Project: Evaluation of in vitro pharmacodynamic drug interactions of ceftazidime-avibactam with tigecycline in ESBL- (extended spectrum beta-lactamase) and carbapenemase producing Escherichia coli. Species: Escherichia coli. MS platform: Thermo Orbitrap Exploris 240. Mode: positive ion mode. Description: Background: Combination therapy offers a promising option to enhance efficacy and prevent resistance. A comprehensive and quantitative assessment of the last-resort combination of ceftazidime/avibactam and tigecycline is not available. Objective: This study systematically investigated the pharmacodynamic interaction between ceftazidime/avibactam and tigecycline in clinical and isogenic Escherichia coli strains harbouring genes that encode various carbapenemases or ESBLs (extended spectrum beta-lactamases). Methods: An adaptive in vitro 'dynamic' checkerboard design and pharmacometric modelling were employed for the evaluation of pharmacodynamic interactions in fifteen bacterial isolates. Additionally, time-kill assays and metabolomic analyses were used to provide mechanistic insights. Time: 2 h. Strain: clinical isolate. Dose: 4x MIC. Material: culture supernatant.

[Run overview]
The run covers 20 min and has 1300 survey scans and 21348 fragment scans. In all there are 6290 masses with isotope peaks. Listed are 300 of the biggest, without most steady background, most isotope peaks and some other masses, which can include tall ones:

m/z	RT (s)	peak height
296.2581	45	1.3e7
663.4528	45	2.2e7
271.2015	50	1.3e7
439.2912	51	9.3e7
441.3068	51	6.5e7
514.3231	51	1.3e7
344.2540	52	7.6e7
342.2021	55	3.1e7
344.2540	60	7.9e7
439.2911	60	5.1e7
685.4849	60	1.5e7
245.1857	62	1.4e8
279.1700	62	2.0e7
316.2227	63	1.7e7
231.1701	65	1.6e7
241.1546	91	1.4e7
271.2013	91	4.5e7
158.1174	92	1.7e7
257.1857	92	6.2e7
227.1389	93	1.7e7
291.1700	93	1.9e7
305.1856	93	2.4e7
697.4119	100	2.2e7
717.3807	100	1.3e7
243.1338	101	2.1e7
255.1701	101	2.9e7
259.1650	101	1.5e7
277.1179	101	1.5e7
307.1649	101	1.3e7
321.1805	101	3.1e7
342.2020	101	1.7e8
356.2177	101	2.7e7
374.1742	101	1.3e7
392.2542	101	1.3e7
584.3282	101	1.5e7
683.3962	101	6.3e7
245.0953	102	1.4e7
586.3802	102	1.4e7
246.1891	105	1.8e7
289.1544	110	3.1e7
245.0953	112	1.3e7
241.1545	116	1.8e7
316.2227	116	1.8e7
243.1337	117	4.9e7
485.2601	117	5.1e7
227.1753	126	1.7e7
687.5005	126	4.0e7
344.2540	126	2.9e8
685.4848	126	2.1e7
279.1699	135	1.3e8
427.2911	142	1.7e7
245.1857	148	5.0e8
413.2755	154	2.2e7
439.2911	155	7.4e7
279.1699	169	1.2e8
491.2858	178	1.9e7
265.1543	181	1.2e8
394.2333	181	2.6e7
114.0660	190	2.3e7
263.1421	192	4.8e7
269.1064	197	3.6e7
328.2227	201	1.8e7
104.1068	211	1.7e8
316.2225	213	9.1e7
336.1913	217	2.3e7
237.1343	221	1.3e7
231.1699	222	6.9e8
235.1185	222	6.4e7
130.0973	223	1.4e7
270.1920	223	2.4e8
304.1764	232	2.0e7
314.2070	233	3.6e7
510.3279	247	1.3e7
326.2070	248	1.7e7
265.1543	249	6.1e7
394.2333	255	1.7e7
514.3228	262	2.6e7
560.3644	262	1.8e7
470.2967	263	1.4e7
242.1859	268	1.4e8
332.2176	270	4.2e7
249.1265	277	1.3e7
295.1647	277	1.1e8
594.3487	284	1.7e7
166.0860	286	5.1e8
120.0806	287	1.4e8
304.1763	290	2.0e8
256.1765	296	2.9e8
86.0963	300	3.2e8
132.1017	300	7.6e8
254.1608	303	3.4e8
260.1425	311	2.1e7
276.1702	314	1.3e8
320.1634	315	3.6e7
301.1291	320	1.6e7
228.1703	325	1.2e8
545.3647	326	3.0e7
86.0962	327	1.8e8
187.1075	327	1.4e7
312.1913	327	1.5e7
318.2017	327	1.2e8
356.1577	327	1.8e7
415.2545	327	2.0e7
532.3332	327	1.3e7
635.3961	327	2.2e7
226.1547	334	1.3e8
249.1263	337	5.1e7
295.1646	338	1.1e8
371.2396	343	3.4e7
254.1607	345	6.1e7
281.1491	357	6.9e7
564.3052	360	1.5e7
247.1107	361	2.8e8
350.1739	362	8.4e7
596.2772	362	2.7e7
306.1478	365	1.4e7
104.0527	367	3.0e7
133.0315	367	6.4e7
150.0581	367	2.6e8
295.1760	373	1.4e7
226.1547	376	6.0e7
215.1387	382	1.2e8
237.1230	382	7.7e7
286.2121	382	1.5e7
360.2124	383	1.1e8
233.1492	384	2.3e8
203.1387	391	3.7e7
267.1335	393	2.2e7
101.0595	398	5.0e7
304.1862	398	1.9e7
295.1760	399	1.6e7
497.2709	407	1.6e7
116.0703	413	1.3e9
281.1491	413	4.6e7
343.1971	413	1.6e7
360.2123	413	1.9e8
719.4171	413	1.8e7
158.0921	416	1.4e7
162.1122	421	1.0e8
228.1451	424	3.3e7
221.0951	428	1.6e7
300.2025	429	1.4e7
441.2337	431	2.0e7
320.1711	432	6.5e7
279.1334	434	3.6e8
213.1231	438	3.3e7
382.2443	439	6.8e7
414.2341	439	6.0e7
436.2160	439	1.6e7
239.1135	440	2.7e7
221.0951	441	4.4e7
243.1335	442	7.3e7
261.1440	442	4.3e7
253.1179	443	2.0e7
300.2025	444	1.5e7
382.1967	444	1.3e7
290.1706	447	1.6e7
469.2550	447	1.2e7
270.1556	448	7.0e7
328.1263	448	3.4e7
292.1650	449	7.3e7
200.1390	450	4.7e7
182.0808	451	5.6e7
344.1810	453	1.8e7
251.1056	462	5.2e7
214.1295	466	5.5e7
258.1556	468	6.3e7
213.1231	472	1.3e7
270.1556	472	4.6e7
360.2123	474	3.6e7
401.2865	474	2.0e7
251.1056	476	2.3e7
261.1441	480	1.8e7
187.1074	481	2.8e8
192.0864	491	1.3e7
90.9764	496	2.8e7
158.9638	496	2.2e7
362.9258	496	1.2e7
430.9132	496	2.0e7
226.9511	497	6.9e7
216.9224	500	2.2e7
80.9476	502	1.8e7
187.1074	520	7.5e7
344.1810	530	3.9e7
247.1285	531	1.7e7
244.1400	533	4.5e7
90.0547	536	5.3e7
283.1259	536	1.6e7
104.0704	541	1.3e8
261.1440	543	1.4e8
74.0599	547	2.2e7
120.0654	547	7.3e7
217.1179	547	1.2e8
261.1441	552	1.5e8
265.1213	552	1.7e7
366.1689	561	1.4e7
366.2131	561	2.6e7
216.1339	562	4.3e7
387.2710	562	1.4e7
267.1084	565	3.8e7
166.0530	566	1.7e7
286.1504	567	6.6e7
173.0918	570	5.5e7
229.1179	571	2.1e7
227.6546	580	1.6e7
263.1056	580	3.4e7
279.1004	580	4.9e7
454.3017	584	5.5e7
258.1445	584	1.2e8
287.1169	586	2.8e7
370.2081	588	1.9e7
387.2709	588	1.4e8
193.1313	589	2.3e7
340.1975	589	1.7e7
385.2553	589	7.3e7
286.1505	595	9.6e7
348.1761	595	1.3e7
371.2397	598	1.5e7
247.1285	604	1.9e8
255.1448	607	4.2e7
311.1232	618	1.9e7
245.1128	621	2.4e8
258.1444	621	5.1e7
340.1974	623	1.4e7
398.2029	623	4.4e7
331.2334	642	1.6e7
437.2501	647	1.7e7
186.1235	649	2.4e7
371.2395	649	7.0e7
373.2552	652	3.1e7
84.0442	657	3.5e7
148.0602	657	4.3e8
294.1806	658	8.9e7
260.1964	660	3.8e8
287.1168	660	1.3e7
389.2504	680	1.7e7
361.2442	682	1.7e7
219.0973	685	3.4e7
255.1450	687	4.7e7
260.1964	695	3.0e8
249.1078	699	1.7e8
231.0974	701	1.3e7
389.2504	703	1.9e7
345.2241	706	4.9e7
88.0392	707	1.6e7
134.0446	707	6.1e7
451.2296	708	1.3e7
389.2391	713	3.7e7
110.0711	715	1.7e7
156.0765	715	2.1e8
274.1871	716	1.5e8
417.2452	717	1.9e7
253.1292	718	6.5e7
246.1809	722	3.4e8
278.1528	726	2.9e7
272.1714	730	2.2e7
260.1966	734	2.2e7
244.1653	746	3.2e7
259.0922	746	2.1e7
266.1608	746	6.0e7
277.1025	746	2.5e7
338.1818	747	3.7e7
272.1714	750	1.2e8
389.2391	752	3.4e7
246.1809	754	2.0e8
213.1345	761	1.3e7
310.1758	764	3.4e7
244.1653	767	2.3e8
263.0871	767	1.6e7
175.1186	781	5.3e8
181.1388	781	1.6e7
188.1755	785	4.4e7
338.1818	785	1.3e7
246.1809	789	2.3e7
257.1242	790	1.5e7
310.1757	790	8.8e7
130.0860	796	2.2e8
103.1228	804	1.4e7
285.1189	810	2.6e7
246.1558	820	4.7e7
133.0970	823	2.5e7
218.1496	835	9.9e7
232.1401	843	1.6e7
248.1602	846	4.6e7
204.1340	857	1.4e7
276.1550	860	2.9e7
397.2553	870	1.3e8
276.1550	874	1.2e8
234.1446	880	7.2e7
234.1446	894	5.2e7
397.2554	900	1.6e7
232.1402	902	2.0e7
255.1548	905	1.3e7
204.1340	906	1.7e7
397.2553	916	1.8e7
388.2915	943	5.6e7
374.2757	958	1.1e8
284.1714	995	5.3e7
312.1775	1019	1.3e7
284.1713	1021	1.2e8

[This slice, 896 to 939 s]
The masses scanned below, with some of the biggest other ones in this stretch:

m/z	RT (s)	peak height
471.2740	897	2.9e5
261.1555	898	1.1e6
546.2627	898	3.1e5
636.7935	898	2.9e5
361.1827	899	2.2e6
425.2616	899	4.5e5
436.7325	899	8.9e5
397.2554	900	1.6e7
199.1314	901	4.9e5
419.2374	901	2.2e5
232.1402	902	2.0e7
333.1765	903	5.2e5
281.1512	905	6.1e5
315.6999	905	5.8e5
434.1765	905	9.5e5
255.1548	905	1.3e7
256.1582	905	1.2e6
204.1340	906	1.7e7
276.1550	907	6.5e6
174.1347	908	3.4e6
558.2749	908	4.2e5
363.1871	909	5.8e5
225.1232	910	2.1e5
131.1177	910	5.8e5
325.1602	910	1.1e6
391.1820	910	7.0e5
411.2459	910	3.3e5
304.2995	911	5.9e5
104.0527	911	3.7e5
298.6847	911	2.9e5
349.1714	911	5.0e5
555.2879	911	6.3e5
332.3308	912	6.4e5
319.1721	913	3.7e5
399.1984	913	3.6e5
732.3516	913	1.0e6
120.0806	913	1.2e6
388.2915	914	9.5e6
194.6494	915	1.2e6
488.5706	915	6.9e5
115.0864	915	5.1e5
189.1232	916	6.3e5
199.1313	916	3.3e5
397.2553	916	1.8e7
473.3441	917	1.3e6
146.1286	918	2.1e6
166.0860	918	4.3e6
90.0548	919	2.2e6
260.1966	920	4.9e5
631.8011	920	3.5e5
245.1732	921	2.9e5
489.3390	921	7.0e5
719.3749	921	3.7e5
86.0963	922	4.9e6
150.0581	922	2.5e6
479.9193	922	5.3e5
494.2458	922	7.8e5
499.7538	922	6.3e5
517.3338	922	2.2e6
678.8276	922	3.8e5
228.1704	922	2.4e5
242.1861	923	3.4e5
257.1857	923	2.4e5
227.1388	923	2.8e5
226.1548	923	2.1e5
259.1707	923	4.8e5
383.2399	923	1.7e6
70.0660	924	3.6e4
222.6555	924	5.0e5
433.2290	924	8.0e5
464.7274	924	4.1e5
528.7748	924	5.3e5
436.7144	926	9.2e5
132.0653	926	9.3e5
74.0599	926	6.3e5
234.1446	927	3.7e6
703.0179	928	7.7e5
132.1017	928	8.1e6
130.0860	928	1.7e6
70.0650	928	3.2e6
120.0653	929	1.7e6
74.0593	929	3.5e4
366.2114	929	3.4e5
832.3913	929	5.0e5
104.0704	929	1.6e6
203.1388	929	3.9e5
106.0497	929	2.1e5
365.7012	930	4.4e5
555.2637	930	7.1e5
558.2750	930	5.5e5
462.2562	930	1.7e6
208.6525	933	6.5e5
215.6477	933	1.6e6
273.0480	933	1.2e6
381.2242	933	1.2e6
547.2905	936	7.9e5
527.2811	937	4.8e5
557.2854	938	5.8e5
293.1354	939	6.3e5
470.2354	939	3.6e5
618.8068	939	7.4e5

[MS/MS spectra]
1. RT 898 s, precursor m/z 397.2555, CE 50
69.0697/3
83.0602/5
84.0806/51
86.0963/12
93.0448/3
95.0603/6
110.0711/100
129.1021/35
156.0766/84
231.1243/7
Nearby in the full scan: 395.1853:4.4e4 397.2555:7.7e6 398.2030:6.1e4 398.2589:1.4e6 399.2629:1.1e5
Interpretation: Tentatively CC(C)CC(NC(=O)C(Cc1cnc[nH]1)NC(=O)C(N)CCCCN)C(=O)O or a related isomer (C18H32N6O4, [M+H]+). Confidence 0.53. Class: Polypeptides.
Annotated peaks: 83.0602 = C4H7N2+ | 84.0806 = C5H10N+ | 86.0963 = C5H12N+ | 95.0603 = C5H7N2+ | 110.0711 = C5H8N3+ | 129.1021 = C6H13N2O+ | 156.0766 = C6H10N3O2+

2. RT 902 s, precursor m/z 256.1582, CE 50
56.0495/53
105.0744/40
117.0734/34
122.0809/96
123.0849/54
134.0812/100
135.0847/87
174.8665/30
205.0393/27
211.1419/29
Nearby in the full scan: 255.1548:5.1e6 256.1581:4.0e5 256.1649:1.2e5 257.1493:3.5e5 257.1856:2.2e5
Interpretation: Composition C9H23N2O6+; not identified further. What was isolated is the M+1 isotope of that ion.

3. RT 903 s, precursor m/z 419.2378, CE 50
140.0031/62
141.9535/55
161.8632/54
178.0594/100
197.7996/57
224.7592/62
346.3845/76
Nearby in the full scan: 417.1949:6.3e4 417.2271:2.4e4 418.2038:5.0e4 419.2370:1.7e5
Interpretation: Comes out with scan 1, and the two masses fit one molecule, C18H32N6O4, as [M+H]+ there and [M+Na]+ here. That would make the ion C18H32N6NaO4+.

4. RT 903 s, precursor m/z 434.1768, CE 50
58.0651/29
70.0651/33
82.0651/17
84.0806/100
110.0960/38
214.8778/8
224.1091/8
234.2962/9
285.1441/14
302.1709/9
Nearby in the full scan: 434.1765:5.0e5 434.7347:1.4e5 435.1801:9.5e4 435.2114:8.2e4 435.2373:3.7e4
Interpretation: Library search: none. Ranked ion formulas (unconfirmed): C17H28N3O10+, score 0.61. If right, neutral C17H27N3O10, [M+H]+. Assuming C17H28N3O10+: assigned ions: 302.1709 C13H24N3O5+, 285.1441 C13H21N2O5+, 110.0960 C7H12N+, 84.0806 C5H10N+, 82.0651 C5H8N+, 70.0651 C4H8N+, 58.0651 C3H8N+.

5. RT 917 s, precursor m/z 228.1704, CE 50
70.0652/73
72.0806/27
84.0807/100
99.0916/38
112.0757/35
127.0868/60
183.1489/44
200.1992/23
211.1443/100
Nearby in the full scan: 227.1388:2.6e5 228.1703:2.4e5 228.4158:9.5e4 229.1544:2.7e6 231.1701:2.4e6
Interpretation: Composition C11H22N3O2+; not identified further. Confidence 0.97.
Annotated peaks: 70.0652 = C4H8N+ (loss of C7H14N2O2) | 72.0806 = C4H10N+ (loss of C7H12N2O2) | 84.0807 = C5H10N+ (loss of C6H12N2O2) | 99.0916 = C5H11N2+ (loss of C6H11NO2) | 112.0757 = C6H10NO+ (loss of C5H12N2O) | 127.0868 = C6H11N2O+ (loss of C5H11NO) | 183.1489 = C10H19N2O+ (loss of CH3NO) | 211.1443 = C11H19N2O2+ (loss of NH3)

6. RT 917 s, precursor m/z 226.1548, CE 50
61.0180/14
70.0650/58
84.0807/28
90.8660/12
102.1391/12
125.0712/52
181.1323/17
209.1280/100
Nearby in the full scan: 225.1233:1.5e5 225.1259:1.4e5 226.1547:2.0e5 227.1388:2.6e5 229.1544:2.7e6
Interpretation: C11H20N3O2+; most likely C11H19N3O2 as [M+H]+. No structure assigned. Confidence 0.81. Class: Carboxylic acids and derivatives.
Annotated peaks: 70.0650 = C4H8N+ (loss of C7H12N2O2) | 84.0807 = C5H10N+ (loss of C6H10N2O2) | 125.0712 = C6H9N2O+ (loss of C5H11NO) | 209.1280 = C11H17N2O2+ (loss of NH3)

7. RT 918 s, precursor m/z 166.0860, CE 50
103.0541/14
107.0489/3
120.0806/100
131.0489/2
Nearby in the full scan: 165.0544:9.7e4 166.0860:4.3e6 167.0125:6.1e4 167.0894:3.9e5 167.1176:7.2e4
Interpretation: Phenylalanine, C9H11NO2, [M+H]+, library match (level 2). SMILES NC(Cc1ccccc1)C(=O)O. Belongs to Organic acids and derivatives / Carboxylic acids and derivatives.
Annotated peaks: 103.0541 = C8H7+ (loss of CH5NO2) | 107.0489 = C7H7O+ (loss of C2H5NO) | 120.0806 = C8H10N+ (loss of CH2O2) | 131.0489 = C9H7O+ (loss of H2O + NH3)

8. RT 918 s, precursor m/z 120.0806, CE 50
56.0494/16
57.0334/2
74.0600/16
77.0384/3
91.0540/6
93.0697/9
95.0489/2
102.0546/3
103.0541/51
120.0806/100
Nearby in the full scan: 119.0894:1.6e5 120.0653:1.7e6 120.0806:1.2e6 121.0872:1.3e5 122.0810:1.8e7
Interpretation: Composition C8H10N+; not identified further. May be an in-source fragment. Confidence 1.00.
Annotated peaks: 56.0494 = C3H6N+ (loss of C5H4) | 77.0384 = C6H5+ (loss of C2H5N) | 91.0540 = C7H7+ (loss of CH3N) | 93.0697 = C7H9+ (loss of HCN) | 103.0541 = C8H7+ (loss of NH3) | 120.0806 = precursor

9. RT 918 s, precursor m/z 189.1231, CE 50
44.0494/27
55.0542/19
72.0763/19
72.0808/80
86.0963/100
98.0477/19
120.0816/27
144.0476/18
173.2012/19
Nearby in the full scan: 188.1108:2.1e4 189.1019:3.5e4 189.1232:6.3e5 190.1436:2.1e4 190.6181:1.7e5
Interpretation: C8H17N2O3+; most likely C8H16N2O3 as [M+H]+. No structure assigned. Confidence 0.93. Class: Carboxylic acids and derivatives.
Annotated peaks: 44.0494 = C2H6N+ (loss of C6H11NO3) | 55.0542 = C4H7+ (loss of C4H10N2O3) | 72.0808 = C4H10N+ (loss of C4H7NO3) | 86.0963 = C5H12N+ (loss of C3H5NO3)

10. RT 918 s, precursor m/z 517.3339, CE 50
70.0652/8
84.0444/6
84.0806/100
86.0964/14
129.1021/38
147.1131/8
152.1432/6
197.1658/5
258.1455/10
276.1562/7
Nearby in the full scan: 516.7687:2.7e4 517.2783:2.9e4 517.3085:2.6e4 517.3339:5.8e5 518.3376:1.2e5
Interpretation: C23H45N6O7+; most likely C23H44N6O7 as [M+H]+. No structure assigned. Confidence 0.99. Class: Polypeptides.
Annotated peaks: 70.0652 = C4H8N+ | 84.0444 = C4H6NO+ | 84.0806 = C5H10N+ | 86.0964 = C5H12N+ | 129.1021 = C6H13N2O+ | 147.1131 = C6H15N2O2+ | 152.1432 = C10H18N+ | 258.1455 = C11H20N3O4+

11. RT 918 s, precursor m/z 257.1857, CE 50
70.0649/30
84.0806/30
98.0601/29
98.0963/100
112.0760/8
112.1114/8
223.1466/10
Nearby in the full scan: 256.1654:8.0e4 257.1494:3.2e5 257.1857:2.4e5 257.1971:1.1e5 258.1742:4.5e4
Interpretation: Composition C13H25N2O3+; not identified further. Confidence 0.97. Class: Carboxylic acids and derivatives.
Annotated peaks: 70.0649 = C4H8N+ (loss of C9H17NO3) | 84.0806 = C5H10N+ (loss of C8H15NO3) | 98.0601 = C5H8NO+ (loss of C8H17NO2) | 98.0963 = C6H12N+ (loss of C7H13NO3) | 112.0760 = C6H10NO+ (loss of C7H15NO2) | 112.1114 = C7H14N+ (loss of C6H11NO3)

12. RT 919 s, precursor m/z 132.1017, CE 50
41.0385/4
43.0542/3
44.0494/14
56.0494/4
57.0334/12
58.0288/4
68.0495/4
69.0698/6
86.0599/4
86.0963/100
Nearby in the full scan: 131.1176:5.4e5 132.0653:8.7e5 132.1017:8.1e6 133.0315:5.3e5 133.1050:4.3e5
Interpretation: Tentative: Leucine (C6H13NO2, [M+H]+), CC(C)CC(N)C(=O)O, or a close isomer. Alternative with the same formula: Norleucine (CCCCC(N)C(=O)O). Compound class: Carboxylic acids and derivatives.
Annotated peaks: 41.0385 = C3H5+ (loss of C3H9NO2) | 43.0542 = C3H7+ (loss of C3H7NO2) | 44.0494 = C2H6N+ (loss of C4H8O2) | 69.0698 = C5H9+ (loss of CH5NO2) | 86.0963 = C5H12N+ (loss of CH2O2)

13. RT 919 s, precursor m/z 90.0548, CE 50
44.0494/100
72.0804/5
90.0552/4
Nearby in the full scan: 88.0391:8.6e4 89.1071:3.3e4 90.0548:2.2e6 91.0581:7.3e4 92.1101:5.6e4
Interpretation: Composition C3H8NO2+; not identified further. Confidence 1.00.
Candidates for C3H7NO2 [M+H]+, with the chance of each: Alanine, CC(N)C(=O)O, p=5% | beta-Alanine, NCCC(=O)O, p=5% | Sarcosine, CNCC(=O)O, p=5% | Methylglycinate, COC(=O)CN, p=3% | not listed, p=82%
Annotated peaks: 44.0494 = C2H6N+ (loss of CH2O2) | 90.0552 = precursor

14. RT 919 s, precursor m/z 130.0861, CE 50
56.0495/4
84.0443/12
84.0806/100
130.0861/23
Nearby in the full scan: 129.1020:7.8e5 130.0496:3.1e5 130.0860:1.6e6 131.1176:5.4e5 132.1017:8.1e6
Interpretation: Composition C6H12NO2+; not identified further. Confidence 1.00. Class: Carboxylic acids and derivatives.
Annotated peaks: 84.0443 = C4H6NO+ (loss of C2H6O) | 84.0806 = C5H10N+ (loss of CH2O2) | 130.0861 = precursor

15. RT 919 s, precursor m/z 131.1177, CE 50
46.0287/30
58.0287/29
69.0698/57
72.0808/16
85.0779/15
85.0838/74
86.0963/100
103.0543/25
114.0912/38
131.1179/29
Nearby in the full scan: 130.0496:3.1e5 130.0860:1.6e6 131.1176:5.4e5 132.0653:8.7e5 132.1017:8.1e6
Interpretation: C6H15N2O+; most likely C6H14N2O as [M+H]+. No structure assigned. Confidence 0.96. Class: Carboxylic acids and derivatives.
Candidates for C6H14N2O [M+H]+, with the chance of each: N-(5-aminopentyl)formamide, NCCCCCNC=O, p=45% | not listed, p=55%
Annotated peaks: 46.0287 = CH4NO+ (loss of C5H11N) | 58.0287 = C2H4NO+ (loss of C4H11N) | 69.0698 = C5H9+ (loss of CH6N2O) | 72.0808 = C4H10N+ (loss of C2H5NO) | 86.0963 = C5H12N+ (loss of CH3NO) | 114.0912 = C6H12NO+ (loss of NH3) | 131.1179 = precursor

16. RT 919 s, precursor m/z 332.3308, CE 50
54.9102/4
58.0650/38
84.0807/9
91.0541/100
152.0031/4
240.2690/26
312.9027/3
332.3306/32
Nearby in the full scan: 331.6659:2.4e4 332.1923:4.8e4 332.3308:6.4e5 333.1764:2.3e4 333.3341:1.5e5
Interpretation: Composition C23H42N+; not identified further. Confidence 1.00. Class: Benzene and substituted derivatives.
Annotated peaks: 58.0650 = C3H8N+ | 84.0807 = C5H10N+ | 91.0541 = C7H7+ | 240.2690 = C16H34N+ (loss of C7H8) | 332.3306 = precursor

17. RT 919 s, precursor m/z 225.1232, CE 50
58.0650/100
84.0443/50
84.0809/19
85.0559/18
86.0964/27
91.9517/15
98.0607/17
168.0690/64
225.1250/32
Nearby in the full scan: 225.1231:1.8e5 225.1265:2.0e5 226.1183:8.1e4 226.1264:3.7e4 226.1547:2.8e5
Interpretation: Composition C11H17N2O3+; not identified further. Confidence 0.99.
Annotated peaks: 58.0650 = C3H8N+ (loss of C8H9NO3) | 84.0443 = C4H6NO+ (loss of C7H11NO2) | 84.0809 = C5H10N+ (loss of C6H7NO3) | 86.0964 = C5H12N+ (loss of C6H5NO3) | 98.0607 = C5H8NO+ (loss of C6H9NO2) | 225.1250 = precursor

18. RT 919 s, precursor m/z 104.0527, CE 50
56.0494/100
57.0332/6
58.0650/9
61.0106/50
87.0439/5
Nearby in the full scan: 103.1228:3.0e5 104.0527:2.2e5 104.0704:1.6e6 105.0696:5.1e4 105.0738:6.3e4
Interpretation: Composition C4H10NS+; not identified further. May be an in-source fragment. Confidence 1.00.
Annotated peaks: 56.0494 = C3H6N+ (loss of CH4S) | 58.0650 = C3H8N+ (loss of CH2S) | 61.0106 = C2H5S+ (loss of C2H5N)

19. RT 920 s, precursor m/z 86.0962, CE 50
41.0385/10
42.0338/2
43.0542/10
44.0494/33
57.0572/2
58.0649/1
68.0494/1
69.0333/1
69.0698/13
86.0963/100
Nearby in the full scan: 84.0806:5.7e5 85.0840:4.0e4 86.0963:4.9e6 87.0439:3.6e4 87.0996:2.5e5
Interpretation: Composition C5H12N+; not identified further. May be an in-source fragment. Confidence 1.00.
Annotated peaks: 41.0385 = C3H5+ (loss of C2H7N) | 42.0338 = C2H4N+ (loss of C3H8) | 43.0542 = C3H7+ (loss of C2H5N) | 44.0494 = C2H6N+ (loss of C3H6) | 69.0698 = C5H9+ (loss of NH3) | 86.0963 = precursor

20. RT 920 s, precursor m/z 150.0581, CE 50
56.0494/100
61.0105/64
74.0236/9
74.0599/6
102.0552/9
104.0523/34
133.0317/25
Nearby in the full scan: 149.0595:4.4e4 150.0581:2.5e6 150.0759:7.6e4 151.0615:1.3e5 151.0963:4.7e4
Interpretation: Neutral formula C5H11NO2S ([M+H]+); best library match Methionine, SMILES CSCCC(N)C(=O)O. Isomers are not excluded. (Organic acids and derivatives > Carboxylic acids and derivatives).
Annotated peaks: 56.0494 = C3H6N+ (loss of C2H6O2S) | 61.0105 = C2H5S+ (loss of C3H7NO2) | 102.0552 = C4H8NO2+ (loss of CH4S) | 104.0523 = C4H10NS+ (loss of CH2O2) | 133.0317 = C5H9O2S+ (loss of NH3)

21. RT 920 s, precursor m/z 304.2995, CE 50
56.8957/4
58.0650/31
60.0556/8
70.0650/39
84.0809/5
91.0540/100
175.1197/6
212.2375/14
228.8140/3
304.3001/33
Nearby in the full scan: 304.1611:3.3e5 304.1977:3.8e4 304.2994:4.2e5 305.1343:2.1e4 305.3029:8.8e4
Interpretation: Composition C21H38N+; not identified further. Confidence 1.00. Class: Benzene and substituted derivatives.
Annotated peaks: 58.0650 = C3H8N+ | 70.0650 = C4H8N+ | 84.0809 = C5H10N+ | 91.0540 = C7H7+ | 212.2375 = C14H30N+ (loss of C7H8) | 304.3001 = precursor

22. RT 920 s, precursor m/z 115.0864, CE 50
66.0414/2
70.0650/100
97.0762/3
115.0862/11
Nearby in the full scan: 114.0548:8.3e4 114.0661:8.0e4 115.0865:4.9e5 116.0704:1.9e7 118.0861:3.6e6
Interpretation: Composition C5H11N2O+; not identified further. Confidence 1.00. Class: Carboxylic acids and derivatives. May be an in-source fragment.
Annotated peaks: 70.0650 = C4H8N+ (loss of CH3NO) | 115.0862 = precursor

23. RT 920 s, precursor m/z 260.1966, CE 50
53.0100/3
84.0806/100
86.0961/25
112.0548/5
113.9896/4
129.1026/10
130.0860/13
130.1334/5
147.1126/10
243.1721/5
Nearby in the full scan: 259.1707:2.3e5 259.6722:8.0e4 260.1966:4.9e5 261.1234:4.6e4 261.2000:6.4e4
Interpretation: C12H25N3O3, seen as [M+H]+. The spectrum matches H-Lys-Leu-OH, CC(C)CC(NC(=O)C(N)CCCCN)C(=O)O (MSI level 2). Ambiguous: Lysyl-Isoleucine (CCC(C)C(NC(=O)C(N)CCCCN)C(=O)O) fits too. Class: Organic acids and derivatives / Carboxylic acids and derivatives.
Annotated peaks: 84.0806 = C5H10N+ (loss of C7H16N2O3) | 86.0961 = C5H12N+ (loss of C7H14N2O3) | 129.1026 = C6H13N2O+ (loss of C6H13NO2) | 130.0860 = C6H12NO2+ (loss of C6H14N2O) | 147.1126 = C6H15N2O2+ (loss of C6H11NO)

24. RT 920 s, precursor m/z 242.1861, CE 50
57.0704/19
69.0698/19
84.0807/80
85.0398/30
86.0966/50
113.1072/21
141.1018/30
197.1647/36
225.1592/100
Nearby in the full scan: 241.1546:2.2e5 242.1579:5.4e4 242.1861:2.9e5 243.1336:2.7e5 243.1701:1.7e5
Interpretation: C12H24N3O2+; most likely C12H23N3O2 as [M+H]+. No structure assigned. Confidence 0.74.
Candidates for C12H23N3O2 [M+H]+, with the chance of each: 3-(4-aminobutyl)-6-(2-methylpropyl)piperazine-2,5-dione, CC(C)CC1NC(=O)C(CCCCN)NC1=O, p=34% | 3-(4-aminobutyl)-6-[(2S)-butan-2-yl]piperazine-2,5-dione, CCC(C)C1NC(=O)C(CCCCN)NC1=O (in silico), p=12% | not listed, p=54%
Annotated peaks: 57.0704 = C4H9+ (loss of C8H15N3O2) | 69.0698 = C5H9+ (loss of C7H15N3O2) | 84.0807 = C5H10N+ (loss of C7H14N2O2) | 85.0398 = C3H5N2O+ (loss of C9H19NO) | 86.0966 = C5H12N+ (loss of C7H12N2O2) | 113.1072 = C6H13N2+ (loss of C6H11NO2) | 141.1018 = C7H13N2O+ (loss of C5H11NO) | 197.1647 = C11H21N2O+ (loss of CH3NO) | 225.1592 = C12H21N2O2+ (loss of NH3)

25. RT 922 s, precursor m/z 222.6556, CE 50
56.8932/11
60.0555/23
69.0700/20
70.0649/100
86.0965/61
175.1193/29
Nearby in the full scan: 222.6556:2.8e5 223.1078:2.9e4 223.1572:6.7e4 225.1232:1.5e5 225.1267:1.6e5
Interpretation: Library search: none. No formula scored well.

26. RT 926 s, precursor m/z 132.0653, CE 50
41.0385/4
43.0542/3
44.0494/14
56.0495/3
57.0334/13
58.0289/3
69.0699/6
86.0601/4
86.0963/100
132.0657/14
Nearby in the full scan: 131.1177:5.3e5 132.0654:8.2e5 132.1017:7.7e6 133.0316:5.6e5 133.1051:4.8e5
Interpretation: Composition C5H10NO3+; not identified further. Some main peaks are unassigned, so the spectrum may be mixed. The spectrum may be mixed.

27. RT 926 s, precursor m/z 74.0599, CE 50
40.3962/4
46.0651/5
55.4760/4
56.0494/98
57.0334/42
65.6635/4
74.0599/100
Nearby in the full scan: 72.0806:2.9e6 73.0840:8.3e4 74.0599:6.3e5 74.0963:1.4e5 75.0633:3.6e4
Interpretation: C3H8NO+; most likely C3H7NO as [M+H]+. No structure assigned. Confidence 0.89.
Candidates for C3H7NO [M+H]+, with the chance of each: Aminoacetone, CC(=O)CN, p=39% | Propanamide, CCC(N)=O, p=9% | 2-aminoprop-2-en-1-ol, C=C(N)CO, p=3% | not listed, p=49%
Annotated peaks: 46.0651 = C2H8N+ (loss of CO) | 56.0494 = C3H6N+ (loss of H2O) | 57.0334 = C3H5O+ (loss of NH3) | 74.0599 = precursor

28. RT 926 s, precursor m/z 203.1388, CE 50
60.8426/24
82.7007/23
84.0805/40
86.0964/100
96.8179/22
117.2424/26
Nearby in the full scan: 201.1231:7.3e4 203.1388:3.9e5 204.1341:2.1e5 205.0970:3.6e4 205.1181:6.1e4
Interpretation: Composition C9H19N2O3+; not identified further. This scan alone may not settle the call. Confidence 0.97.
Candidates for C9H18N2O3 [M+H]+, with the chance of each: Leu-ala, CC(C)CC(N)C(=O)NC(C)C(=O)O, p=11% | Ala-Ile, CCC(C)C(NC(=O)C(C)N)C(=O)O, p=3% | H-ile-ala-oh, CCC(C)C(N)C(=O)NC(C)C(=O)O, p=3% | Ala-Leu, CC(C)CC(NC(=O)C(C)N)C(=O)O, p=3% | not listed, p=80%
Annotated peaks: 84.0805 = C5H10N+ (loss of C4H9NO3) | 86.0964 = C5H12N+ (loss of C4H7NO3)

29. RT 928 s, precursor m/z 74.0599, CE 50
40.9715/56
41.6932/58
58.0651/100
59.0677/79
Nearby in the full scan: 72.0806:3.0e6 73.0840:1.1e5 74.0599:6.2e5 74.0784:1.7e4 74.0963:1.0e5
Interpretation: Composition C3H8NO+; not identified further. May be an in-source fragment. Some main peaks are unassigned, so the spectrum may be mixed.

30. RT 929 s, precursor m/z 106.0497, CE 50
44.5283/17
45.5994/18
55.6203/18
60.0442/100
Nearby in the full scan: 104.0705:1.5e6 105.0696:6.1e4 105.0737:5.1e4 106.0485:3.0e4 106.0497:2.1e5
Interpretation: C3H8NO3+; most likely C3H7NO3 as [M+H]+. No structure assigned. This scan alone may not settle the call. Confidence 0.80.
Candidates for C3H7NO3 [M+H]+, with the chance of each: SERINE, NC(CO)C(=O)O, p=33% | 1-amino-1,3-dihydroxypropan-2-one, NC(O)C(=O)CO, p=8% | not listed, p=59%
Annotated peaks: 60.0442 = C2H6NO+ (loss of CH2O2)

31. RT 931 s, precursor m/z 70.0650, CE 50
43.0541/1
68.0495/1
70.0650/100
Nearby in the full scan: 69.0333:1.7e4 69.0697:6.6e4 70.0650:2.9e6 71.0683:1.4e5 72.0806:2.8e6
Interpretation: Composition C4H8N+; not identified further. Confidence 0.99.
Annotated peaks: 43.0541 = C3H7+ (loss of HCN) | 70.0650 = precursor

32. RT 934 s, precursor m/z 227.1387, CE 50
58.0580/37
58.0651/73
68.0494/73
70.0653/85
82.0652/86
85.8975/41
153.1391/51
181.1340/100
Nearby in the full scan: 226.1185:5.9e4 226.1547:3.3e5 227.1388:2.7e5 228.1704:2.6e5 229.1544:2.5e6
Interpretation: C11H19N2O3+; most likely C11H18N2O3 as [M+H]+. No structure assigned. Confidence 0.90. Class: Carboxylic acids and derivatives.
Annotated peaks: 58.0651 = C3H8N+ (loss of C8H11NO3) | 68.0494 = C4H6N+ (loss of C7H13NO3) | 70.0653 = C4H8N+ (loss of C7H11NO3) | 82.0652 = C5H8N+ (loss of C6H11NO3) | 153.1391 = C9H17N2+ (loss of C2H2O3) | 181.1340 = C10H17N2O+ (loss of CH2O2)

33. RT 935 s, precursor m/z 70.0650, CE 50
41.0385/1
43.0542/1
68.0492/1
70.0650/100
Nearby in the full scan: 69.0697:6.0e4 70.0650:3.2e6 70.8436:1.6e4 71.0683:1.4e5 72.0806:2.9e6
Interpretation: Composition C4H8N+; not identified further. Confidence 0.99.
Annotated peaks: 41.0385 = C3H5+ (loss of CH3N) | 43.0542 = C3H7+ (loss of HCN) | 70.0650 = precursor

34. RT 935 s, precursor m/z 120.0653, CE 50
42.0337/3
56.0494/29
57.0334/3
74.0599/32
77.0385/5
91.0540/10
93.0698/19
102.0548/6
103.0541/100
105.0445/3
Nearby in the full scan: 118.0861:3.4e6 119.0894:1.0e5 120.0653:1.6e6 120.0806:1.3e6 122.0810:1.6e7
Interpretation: Composition C4H10NO3+; not identified further.

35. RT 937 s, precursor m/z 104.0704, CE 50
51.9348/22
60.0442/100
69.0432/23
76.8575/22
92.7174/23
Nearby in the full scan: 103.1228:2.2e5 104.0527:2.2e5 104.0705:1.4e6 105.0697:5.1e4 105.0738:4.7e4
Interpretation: C4H10NO2+; most likely C4H9NO2 as [M+H]+. No structure assigned. Confidence 0.84.
Candidates for C4H6O2 [M+NH4]+, with the chance of each: CC(=O)C(C)=O, p=14% | not listed, p=86%
Annotated peaks: 60.0442 = C2H6NO+ (loss of C2H4O)

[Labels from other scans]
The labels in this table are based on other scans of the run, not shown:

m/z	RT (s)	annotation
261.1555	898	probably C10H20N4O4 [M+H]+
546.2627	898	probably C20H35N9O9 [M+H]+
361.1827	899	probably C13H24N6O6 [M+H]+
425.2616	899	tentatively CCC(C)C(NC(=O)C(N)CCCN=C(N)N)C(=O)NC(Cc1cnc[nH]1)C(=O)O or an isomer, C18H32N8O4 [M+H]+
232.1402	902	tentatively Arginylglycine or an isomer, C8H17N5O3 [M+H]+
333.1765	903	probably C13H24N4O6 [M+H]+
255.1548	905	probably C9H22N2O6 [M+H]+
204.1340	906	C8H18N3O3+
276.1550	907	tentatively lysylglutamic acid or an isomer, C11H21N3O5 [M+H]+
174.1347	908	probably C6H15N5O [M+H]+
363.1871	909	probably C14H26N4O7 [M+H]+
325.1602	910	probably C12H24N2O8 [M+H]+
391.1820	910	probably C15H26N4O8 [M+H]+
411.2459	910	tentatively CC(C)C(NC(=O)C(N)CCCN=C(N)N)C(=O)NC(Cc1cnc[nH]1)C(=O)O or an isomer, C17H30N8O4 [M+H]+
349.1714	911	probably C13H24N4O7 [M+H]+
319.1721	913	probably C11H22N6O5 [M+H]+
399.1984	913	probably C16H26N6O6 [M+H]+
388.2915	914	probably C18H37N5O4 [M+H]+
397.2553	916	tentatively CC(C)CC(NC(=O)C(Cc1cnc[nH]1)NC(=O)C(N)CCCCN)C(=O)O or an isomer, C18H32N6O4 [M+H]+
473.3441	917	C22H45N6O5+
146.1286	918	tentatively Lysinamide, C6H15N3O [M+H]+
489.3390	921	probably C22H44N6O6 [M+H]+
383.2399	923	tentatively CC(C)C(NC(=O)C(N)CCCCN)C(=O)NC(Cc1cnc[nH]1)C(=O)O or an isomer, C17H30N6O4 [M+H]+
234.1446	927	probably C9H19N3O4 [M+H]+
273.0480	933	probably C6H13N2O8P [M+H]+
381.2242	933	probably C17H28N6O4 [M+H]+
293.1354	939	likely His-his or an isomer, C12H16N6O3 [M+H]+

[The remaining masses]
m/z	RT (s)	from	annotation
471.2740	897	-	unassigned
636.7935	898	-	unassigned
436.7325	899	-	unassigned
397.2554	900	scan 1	tentatively CC(C)CC(NC(=O)C(Cc1cnc[nH]1)NC(=O)C(N)CCCCN)C(=O)O or an isomer, C18H32N6O4 [M+H]+
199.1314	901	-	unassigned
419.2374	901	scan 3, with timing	probably [M+Na]+ of the molecule that gives 397.2554 (C18H32N6O4)
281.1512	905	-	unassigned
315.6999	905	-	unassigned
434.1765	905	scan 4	unassigned
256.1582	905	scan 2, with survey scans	probably an isotope peak of 255.1548
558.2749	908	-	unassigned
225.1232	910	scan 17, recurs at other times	C11H17N2O3+ (perhaps background, or a peak's tail)
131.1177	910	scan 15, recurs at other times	probably C6H14N2O [M+H]+ (perhaps background, or a peak's tail)
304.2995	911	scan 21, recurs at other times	C21H38N+ (perhaps background, or a peak's tail)
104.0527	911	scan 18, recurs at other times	C4H10NS+ (perhaps background, or a peak's tail)
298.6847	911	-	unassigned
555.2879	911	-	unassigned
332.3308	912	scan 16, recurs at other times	C23H42N+ (perhaps background, or a peak's tail)
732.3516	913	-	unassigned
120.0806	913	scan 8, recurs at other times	C8H10N+ (perhaps background, or a peak's tail)
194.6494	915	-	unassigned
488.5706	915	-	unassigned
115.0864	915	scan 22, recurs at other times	C5H11N2O+ (perhaps background, or a peak's tail)
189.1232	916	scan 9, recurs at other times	probably C8H16N2O3 [M+H]+ (perhaps background, or a peak's tail)
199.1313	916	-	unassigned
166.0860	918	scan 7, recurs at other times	putatively Phenylalanine, C9H11NO2 [M+H]+ (perhaps background, or a peak's tail)
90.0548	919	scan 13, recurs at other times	C3H8NO2+ (perhaps background, or a peak's tail)
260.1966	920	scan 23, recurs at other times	putatively H-Lys-Leu-OH or an isomer, C12H25N3O3 [M+H]+ (perhaps background, or a peak's tail)
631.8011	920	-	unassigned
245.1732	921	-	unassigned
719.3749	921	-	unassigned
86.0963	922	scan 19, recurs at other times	C5H12N+ (perhaps background, or a peak's tail)
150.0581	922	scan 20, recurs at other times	putatively Methionine, C5H11NO2S [M+H]+ (perhaps background, or a peak's tail)
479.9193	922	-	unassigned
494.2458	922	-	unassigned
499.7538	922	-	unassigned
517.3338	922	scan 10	probably C23H44N6O7 [M+H]+
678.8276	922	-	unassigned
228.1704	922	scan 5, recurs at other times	C11H22N3O2+ (perhaps background, or a peak's tail)
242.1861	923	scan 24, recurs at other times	probably C12H23N3O2 [M+H]+ (perhaps background, or a peak's tail)
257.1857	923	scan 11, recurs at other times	C13H25N2O3+ (perhaps background, or a peak's tail)
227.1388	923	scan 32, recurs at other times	probably C11H18N2O3 [M+H]+ (perhaps background, or a peak's tail)
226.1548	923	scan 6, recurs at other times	probably C11H19N3O2 [M+H]+ (perhaps background, or a peak's tail)
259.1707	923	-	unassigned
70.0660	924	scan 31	C4H8N+
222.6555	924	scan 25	unassigned
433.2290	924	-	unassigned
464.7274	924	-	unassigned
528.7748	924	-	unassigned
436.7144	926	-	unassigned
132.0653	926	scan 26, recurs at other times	probably C5H10NO3+ (the spectrum may be mixed) (perhaps background, or a peak's tail)
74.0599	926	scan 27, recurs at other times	probably C3H7NO [M+H]+ (perhaps background, or a peak's tail)
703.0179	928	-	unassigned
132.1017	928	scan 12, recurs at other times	tentatively Leucine or an isomer, C6H13NO2 [M+H]+ (perhaps background, or a peak's tail)
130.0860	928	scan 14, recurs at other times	C6H12NO2+ (perhaps background, or a peak's tail)
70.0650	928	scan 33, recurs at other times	C4H8N+ (perhaps background, or a peak's tail)
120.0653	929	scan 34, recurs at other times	probably C4H10NO3+ (perhaps background, or a peak's tail)
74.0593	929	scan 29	probably C3H8NO+ (the spectrum may be mixed)
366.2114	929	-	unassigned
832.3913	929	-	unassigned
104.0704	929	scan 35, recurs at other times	probably C4H9NO2 [M+H]+ (perhaps background, or a peak's tail)
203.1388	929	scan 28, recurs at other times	probably C9H19N2O3+ (perhaps background, or a peak's tail)
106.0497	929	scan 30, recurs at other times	probably C3H7NO3 [M+H]+ (perhaps background, or a peak's tail)
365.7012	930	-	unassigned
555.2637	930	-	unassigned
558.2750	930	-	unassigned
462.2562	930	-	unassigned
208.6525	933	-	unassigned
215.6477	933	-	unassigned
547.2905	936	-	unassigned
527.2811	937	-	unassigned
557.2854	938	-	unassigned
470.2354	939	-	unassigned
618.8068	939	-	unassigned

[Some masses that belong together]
- At 900 s, 2 masses probably come from one molecule, tentatively CC(C)CC(NC(=O)C(Cc1cnc[nH]1)NC(=O)C(N)CCCCN)C(=O)O or an isomer (C18H32N6O4): 397.2554 [M+H]+ and 419.2374 [M+Na]+.